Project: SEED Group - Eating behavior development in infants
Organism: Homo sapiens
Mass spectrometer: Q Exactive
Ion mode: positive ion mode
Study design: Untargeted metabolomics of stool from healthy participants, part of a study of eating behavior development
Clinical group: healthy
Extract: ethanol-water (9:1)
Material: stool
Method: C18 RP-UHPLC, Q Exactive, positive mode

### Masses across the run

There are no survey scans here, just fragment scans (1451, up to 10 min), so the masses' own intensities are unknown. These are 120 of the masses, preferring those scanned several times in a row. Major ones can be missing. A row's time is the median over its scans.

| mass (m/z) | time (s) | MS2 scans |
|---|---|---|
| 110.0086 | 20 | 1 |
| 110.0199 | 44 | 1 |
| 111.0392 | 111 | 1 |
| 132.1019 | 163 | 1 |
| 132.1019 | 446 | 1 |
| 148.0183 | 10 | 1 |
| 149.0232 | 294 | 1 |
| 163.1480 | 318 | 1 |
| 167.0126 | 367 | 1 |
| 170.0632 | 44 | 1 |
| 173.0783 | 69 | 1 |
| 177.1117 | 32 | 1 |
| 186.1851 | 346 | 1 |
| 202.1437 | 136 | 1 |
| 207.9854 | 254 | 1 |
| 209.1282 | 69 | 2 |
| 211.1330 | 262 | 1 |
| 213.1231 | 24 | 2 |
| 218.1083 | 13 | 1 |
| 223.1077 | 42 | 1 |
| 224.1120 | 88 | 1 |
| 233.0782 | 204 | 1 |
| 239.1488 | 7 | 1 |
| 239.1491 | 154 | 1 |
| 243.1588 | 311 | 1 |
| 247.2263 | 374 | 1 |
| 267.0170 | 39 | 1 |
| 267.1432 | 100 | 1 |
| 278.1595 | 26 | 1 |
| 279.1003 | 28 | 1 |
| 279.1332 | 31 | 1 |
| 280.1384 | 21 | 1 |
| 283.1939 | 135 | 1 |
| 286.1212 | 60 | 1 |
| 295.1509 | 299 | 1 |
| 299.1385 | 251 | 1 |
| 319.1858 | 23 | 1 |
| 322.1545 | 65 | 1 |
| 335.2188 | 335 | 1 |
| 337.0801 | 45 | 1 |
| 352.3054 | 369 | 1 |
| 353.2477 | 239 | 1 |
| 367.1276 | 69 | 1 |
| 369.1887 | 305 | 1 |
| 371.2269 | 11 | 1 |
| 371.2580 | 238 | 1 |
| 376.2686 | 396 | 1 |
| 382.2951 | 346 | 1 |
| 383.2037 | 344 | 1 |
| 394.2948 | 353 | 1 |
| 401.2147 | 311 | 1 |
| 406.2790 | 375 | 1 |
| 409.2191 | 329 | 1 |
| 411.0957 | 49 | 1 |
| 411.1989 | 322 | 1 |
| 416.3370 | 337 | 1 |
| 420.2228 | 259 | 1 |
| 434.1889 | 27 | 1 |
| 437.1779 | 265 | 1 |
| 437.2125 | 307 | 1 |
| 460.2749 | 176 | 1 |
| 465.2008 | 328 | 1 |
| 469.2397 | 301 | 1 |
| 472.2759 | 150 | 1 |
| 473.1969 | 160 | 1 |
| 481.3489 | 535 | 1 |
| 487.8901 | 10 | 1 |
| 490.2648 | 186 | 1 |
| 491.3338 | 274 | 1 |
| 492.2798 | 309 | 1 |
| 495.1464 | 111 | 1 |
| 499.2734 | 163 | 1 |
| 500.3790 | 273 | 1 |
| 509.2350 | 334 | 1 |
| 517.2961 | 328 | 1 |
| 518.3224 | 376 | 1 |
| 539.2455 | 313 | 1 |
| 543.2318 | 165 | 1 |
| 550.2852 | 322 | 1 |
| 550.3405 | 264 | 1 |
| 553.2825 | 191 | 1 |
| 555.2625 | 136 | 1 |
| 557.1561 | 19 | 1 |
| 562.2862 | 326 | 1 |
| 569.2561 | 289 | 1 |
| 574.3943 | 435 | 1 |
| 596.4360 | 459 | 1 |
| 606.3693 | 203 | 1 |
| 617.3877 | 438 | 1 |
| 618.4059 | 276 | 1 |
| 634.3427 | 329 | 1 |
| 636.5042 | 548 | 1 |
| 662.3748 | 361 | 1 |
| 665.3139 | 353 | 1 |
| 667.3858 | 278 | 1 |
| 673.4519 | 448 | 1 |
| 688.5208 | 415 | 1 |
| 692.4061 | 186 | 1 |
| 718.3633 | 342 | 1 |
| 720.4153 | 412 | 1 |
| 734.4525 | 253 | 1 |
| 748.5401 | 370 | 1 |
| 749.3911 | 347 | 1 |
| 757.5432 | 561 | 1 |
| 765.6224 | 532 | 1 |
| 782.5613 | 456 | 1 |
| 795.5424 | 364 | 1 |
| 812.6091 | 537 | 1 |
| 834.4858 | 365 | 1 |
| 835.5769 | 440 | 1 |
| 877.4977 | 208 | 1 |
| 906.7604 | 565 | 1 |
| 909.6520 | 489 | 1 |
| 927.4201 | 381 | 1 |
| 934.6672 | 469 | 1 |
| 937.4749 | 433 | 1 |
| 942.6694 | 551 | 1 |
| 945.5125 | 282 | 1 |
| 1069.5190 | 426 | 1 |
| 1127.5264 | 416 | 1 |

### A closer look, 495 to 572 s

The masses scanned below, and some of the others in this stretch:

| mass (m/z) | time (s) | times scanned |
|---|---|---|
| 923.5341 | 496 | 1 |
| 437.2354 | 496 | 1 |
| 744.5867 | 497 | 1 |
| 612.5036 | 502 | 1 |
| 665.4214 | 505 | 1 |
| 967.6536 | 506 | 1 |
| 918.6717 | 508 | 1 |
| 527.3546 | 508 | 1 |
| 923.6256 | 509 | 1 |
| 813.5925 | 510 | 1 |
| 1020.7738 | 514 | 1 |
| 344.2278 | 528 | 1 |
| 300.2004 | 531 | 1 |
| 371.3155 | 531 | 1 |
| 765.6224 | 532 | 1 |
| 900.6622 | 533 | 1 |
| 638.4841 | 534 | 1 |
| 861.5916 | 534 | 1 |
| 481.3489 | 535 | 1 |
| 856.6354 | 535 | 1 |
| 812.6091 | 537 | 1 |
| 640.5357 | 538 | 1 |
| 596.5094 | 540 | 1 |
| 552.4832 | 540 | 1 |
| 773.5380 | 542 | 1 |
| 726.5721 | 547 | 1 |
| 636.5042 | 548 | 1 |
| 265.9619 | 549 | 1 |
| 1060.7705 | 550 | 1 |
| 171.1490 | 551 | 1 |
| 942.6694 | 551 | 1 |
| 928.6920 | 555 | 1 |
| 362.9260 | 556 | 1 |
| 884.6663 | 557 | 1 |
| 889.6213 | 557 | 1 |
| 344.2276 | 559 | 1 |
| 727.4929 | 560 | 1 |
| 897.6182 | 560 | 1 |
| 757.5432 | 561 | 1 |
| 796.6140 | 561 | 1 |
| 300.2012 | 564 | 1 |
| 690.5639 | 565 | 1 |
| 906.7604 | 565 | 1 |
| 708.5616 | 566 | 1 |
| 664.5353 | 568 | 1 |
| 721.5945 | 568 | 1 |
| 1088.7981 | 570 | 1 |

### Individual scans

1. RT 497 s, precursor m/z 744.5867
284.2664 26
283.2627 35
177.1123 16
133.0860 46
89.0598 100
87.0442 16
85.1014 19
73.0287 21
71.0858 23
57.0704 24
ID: [M+NH4]+ of C38H78O12; probably CCCCCCCCCCCCCCCCOCCOCCOCCOCCOCCOCCOCCOCCOCCOCCOCCO or a near isomer. Confidence 0.73.

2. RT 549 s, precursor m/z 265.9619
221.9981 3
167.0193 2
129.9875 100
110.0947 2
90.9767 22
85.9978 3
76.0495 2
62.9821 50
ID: Likely inorganic or metal-containing ion. Confidence 0.80.

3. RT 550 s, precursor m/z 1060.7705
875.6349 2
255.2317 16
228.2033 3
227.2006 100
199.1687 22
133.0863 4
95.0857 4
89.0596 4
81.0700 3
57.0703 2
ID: Ion C54H110NO18+, likely [M+NH4]+ of C54H106O18; structure open. Confidence 0.75.
Structure candidates for C54H106O18 [M+NH4]+, most likely first:
CCCCCCCCCCCC(=O)OCCOCCOCCOCCOCCOCCOCCOCCOCCOCCOCCOCCOCCOCCOCCOC(=O)CCCCCCCCCCC (in silico): 0.12
CCCCCCCCCCCCCC(=O)OCCOCCOCCOCCOCCOCCOCCOCCOCCOCCOCCOCCOCCOCCOCCOC(=O)CCCCCCCCC (in silico): 0.05
something else: 0.83

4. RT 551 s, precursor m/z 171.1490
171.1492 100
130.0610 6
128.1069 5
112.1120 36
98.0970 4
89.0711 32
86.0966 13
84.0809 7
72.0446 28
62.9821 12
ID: Ion C9H19N2O+, likely [M+H]+ of C9H18N2O; structure open. Confidence 0.84.

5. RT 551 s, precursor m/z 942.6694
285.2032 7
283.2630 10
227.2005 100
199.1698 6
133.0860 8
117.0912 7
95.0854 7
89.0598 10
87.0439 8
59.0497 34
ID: Low-mass fragments fit 117.0912 C6H13O2+, 95.0854 C7H11+, 89.0598 C4H9O2+, 87.0439 C4H7O2+, 59.0497 C3H7O+.

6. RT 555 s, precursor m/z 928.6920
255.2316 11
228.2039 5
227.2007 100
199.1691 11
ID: [M+NH4]+ of C48H94O15; a weak lead is CCCCCCCCCCCC(=O)OCCOCCOCCOCCOCCOCCOCCOCCOCCOCCOCCOCCOC(=O)CCCCCCCCCCC or something close to it. Confidence 0.54. Likely class: Glycerolipids.

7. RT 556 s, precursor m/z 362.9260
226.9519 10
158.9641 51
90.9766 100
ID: Likely salt cluster ion. Confidence 0.94.

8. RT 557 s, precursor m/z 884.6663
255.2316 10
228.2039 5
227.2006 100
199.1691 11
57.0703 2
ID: Ion C46H94NO14+, likely [M+NH4]+ of C46H90O14; structure open. Confidence 0.95.

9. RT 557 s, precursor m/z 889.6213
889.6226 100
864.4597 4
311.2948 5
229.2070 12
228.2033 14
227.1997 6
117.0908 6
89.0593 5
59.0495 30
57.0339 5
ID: Appears at about the same time as scan 8, and the two masses fit one molecule, C46H90O14, as [M+NH4]+ there and [M+Na]+ here. [M+Na]+ of C46H90O14; a weak lead is CCCCCCCCCCCC(=O)OCCOCCOCCOCCOCCOCCOCCOCCOCCOCCOCCOC(=O)CCCCCCCCCCC or something close to it. Confidence 0.51.

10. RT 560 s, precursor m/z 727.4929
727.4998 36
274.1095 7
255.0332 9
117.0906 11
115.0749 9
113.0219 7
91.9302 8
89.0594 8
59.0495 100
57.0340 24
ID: Low-mass fragments fit 89.0594 C4H9O2+, 59.0495 C3H7O+, 57.0340 C3H5O+.

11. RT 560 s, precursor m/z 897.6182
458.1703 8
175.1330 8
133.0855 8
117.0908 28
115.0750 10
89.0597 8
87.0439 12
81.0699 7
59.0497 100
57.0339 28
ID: Low-mass fragments fit 89.0597 C4H9O2+, 87.0439 C4H7O2+, 81.0699 C6H9+, 59.0497 C3H7O+, 57.0339 C3H5O+.

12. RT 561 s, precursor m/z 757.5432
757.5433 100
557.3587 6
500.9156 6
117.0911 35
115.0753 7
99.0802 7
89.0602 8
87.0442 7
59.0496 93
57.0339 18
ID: Ion C40H78NaO11+, likely [M+Na]+ of C40H78O11; structure open. Confidence 0.88. Likely class: Glycerolipids. This ion alone may not settle the call.

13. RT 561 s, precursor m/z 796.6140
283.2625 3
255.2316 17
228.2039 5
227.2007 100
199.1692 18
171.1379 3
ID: [M+NH4]+ of C42H82O12; a weak lead is CCCCCCCCCCCC(=O)OCCOCCOCCOCCOCCOCCOCCOCCOCCOC(=O)CCCCCCCCCCC or something close to it. Confidence 0.59.

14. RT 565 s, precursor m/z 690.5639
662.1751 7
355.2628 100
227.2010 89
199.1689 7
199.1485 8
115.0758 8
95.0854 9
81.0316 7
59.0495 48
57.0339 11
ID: [M+NH4]+ of C42H72O6; probably CCCCCCCCC=CCCCCCCCC(=O)OC1CCC2(C)C(C1)CC(O)C1C2CC(O)C2(C)C(C(C)CCC(=O)O)CCC12 or a near isomer. Confidence 0.86. Likely class: Steroids and steroid derivatives. A better scan would help confirm this.
Structure candidates for C42H72O6 [M+NH4]+, most likely first:
CCCCCCCCC=CCCCCCCCC(=O)OC1CCC2(C)C(C1)CC(O)C1C2CC(O)C2(C)C(C(C)CCC(=O)O)CCC12: 0.22
something else: 0.78

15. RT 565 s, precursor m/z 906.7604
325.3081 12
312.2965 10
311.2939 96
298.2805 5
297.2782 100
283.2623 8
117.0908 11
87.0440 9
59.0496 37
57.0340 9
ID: Low-mass fragments fit 87.0440 C4H7O2+, 59.0496 C3H7O+, 57.0340 C3H5O+.

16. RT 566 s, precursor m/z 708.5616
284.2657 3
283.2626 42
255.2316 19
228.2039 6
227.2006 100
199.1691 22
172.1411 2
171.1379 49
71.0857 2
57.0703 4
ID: Ion C38H78NO10+, likely [M+NH4]+ of C38H74O10; structure open. Confidence 0.83.

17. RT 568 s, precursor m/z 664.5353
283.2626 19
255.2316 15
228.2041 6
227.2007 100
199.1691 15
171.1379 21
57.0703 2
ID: [M+NH4]+ of C36H70O9; a weak lead is CCCCCCCCCCCCCCCC(=O)OCCOCCOCCOCCOCCOCCOC(=O)CCCCCCC or something close to it. Confidence 0.52. Likely class: Fatty Acyls.
Structure candidates for C36H70O9 [M+NH4]+, most likely first:
CCCCCCCCCCCCCCCC(=O)OCCOCCOCCOCCOCCOCCOC(=O)CCCCCCC: 0.29
CCCCCCCCCCCC(=O)OCCOCCOCCOCCOCCOCCOC(=O)CCCCCCCCCCC: 0.28
CCCCCCCCCCCCCC(=O)OCCOCCOCCOCCOCCOCCOC(=O)CCCCCCCCC (in silico): 0.04
something else: 0.39

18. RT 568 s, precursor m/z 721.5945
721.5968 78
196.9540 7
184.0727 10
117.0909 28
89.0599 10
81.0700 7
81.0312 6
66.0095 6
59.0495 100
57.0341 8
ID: [M+Na]+ of C42H82O7; probably CCCCCCCCCCCCCCCCCC(=O)OCCOCCOCCOCCOC(=O)CCCCCCCCCCCCCCC or a near isomer. This ion alone may not settle the call. Confidence 0.73.

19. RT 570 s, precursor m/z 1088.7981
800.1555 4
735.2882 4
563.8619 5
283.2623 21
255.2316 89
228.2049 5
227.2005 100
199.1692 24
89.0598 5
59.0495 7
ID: Best ion formula, uncertain: C56H114NO18+. Confidence 0.58.
Structure candidates for C56H110O18 [M+NH4]+, most likely first:
CCCCCCCCCCCCCC(=O)OCCOCCOCCOCCOCCOCCOCCOCCOCCOCCOCCOCCOCCOCCOCCOC(=O)CCCCCCCCCCC (in silico): 0.18
something else: 0.82

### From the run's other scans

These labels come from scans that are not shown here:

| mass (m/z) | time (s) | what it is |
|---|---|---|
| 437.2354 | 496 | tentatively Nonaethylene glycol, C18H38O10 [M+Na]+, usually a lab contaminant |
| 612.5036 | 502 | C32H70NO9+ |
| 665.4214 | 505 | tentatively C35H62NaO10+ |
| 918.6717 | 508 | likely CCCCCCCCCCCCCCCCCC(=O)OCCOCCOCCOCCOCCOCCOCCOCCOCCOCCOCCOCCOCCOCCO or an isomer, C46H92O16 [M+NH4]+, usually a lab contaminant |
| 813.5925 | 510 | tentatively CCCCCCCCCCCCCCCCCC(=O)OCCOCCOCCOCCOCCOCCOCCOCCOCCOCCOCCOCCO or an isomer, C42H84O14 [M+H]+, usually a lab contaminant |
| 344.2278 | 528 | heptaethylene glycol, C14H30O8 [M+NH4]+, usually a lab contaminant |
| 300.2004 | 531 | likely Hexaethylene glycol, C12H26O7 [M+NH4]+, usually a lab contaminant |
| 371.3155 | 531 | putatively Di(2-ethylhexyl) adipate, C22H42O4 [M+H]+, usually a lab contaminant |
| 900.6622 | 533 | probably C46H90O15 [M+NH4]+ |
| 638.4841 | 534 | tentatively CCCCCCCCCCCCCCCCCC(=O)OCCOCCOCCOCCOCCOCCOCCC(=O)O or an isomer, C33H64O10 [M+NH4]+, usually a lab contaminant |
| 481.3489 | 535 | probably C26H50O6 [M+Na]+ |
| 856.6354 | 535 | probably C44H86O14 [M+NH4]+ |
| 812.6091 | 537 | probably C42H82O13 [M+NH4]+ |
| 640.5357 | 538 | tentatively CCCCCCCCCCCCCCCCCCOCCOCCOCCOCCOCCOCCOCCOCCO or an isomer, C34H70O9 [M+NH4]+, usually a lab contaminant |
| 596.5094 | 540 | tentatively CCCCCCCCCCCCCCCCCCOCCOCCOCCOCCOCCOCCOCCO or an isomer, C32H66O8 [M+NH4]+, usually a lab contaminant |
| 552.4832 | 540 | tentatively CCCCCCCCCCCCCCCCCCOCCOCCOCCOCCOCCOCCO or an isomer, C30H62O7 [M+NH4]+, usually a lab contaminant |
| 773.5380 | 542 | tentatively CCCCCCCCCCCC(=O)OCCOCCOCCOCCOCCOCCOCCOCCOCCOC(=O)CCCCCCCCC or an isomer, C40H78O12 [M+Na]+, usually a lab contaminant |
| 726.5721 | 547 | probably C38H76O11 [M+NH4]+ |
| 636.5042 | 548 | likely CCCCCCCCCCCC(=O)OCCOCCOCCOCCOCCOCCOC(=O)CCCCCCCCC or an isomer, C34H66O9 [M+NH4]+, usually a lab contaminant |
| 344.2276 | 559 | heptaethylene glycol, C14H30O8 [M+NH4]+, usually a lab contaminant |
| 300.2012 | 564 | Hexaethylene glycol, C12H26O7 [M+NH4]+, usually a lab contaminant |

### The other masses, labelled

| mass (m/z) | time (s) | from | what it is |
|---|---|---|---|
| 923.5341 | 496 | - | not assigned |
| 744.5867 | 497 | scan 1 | likely CCCCCCCCCCCCCCCCOCCOCCOCCOCCOCCOCCOCCOCCOCCOCCOCCO or an isomer, C38H78O12 [M+NH4]+, usually a lab contaminant |
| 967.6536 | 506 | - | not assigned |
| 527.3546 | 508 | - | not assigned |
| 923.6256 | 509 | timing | probably [M+Na]+ of the molecule that gives 918.6717 (C46H92O16), usually a lab contaminant |
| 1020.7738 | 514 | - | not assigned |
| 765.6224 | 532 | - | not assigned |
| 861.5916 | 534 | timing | probably [M+Na]+ of the molecule that gives 856.6354 (C44H86O14) |
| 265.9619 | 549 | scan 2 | probably an inorganic or metal-containing ion |
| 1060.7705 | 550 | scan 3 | probably C54H106O18 [M+NH4]+ |
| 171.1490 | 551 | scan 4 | probably C9H18N2O [M+H]+ |
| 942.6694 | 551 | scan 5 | not assigned |
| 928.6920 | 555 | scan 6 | tentatively CCCCCCCCCCCC(=O)OCCOCCOCCOCCOCCOCCOCCOCCOCCOCCOCCOCCOC(=O)CCCCCCCCCCC or an isomer, C48H94O15 [M+NH4]+, usually a lab contaminant |
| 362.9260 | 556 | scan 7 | probably a salt cluster ion |
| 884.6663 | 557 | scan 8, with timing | probably [M+NH4]+ of the molecule that gives 889.6213 (C46H90O14), usually a lab contaminant |
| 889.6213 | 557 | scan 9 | tentatively CCCCCCCCCCCC(=O)OCCOCCOCCOCCOCCOCCOCCOCCOCCOCCOCCOC(=O)CCCCCCCCCCC or an isomer, C46H90O14 [M+Na]+, usually a lab contaminant |
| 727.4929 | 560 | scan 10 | not assigned |
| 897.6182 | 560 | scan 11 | not assigned |
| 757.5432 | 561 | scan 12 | probably C40H78O11 [M+Na]+ |
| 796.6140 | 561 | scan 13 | tentatively CCCCCCCCCCCC(=O)OCCOCCOCCOCCOCCOCCOCCOCCOCCOC(=O)CCCCCCCCCCC or an isomer, C42H82O12 [M+NH4]+, usually a lab contaminant |
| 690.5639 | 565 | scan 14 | likely CCCCCCCCC=CCCCCCCCC(=O)OC1CCC2(C)C(C1)CC(O)C1C2CC(O)C2(C)C(C(C)CCC(=O)O)CCC12 or an isomer, C42H72O6 [M+NH4]+ |
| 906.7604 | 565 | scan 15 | not assigned |
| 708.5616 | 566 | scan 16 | probably C38H74O10 [M+NH4]+ |
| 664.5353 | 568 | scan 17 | tentatively CCCCCCCCCCCCCCCC(=O)OCCOCCOCCOCCOCCOCCOC(=O)CCCCCCC or an isomer, C36H70O9 [M+NH4]+, usually a lab contaminant |
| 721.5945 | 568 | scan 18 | likely CCCCCCCCCCCCCCCCCC(=O)OCCOCCOCCOCCOC(=O)CCCCCCCCCCCCCCC or an isomer, C42H82O7 [M+Na]+, usually a lab contaminant |
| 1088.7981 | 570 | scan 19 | tentatively C56H114NO18+ |

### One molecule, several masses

- At 508 s, 2 masses probably come from one molecule, likely CCCCCCCCCCCCCCCCCC(=O)OCCOCCOCCOCCOCCOCCOCCOCCOCCOCCOCCOCCOCCOCCO or an isomer (C46H92O16), usually a lab contaminant: 918.6717 [M+NH4]+ and 923.6256 [M+Na]+.
- At 535 s, 2 masses probably come from one molecule, C44H86O14: 856.6354 [M+NH4]+ and 861.5916 [M+Na]+.
- At 557 s, 2 masses probably come from one molecule, tentatively CCCCCCCCCCCC(=O)OCCOCCOCCOCCOCCOCCOCCOCCOCCOCCOCCOC(=O)CCCCCCCCCCC or an isomer (C46H90O14), usually a lab contaminant: 889.6213 [M+Na]+ and 884.6663 [M+NH4]+.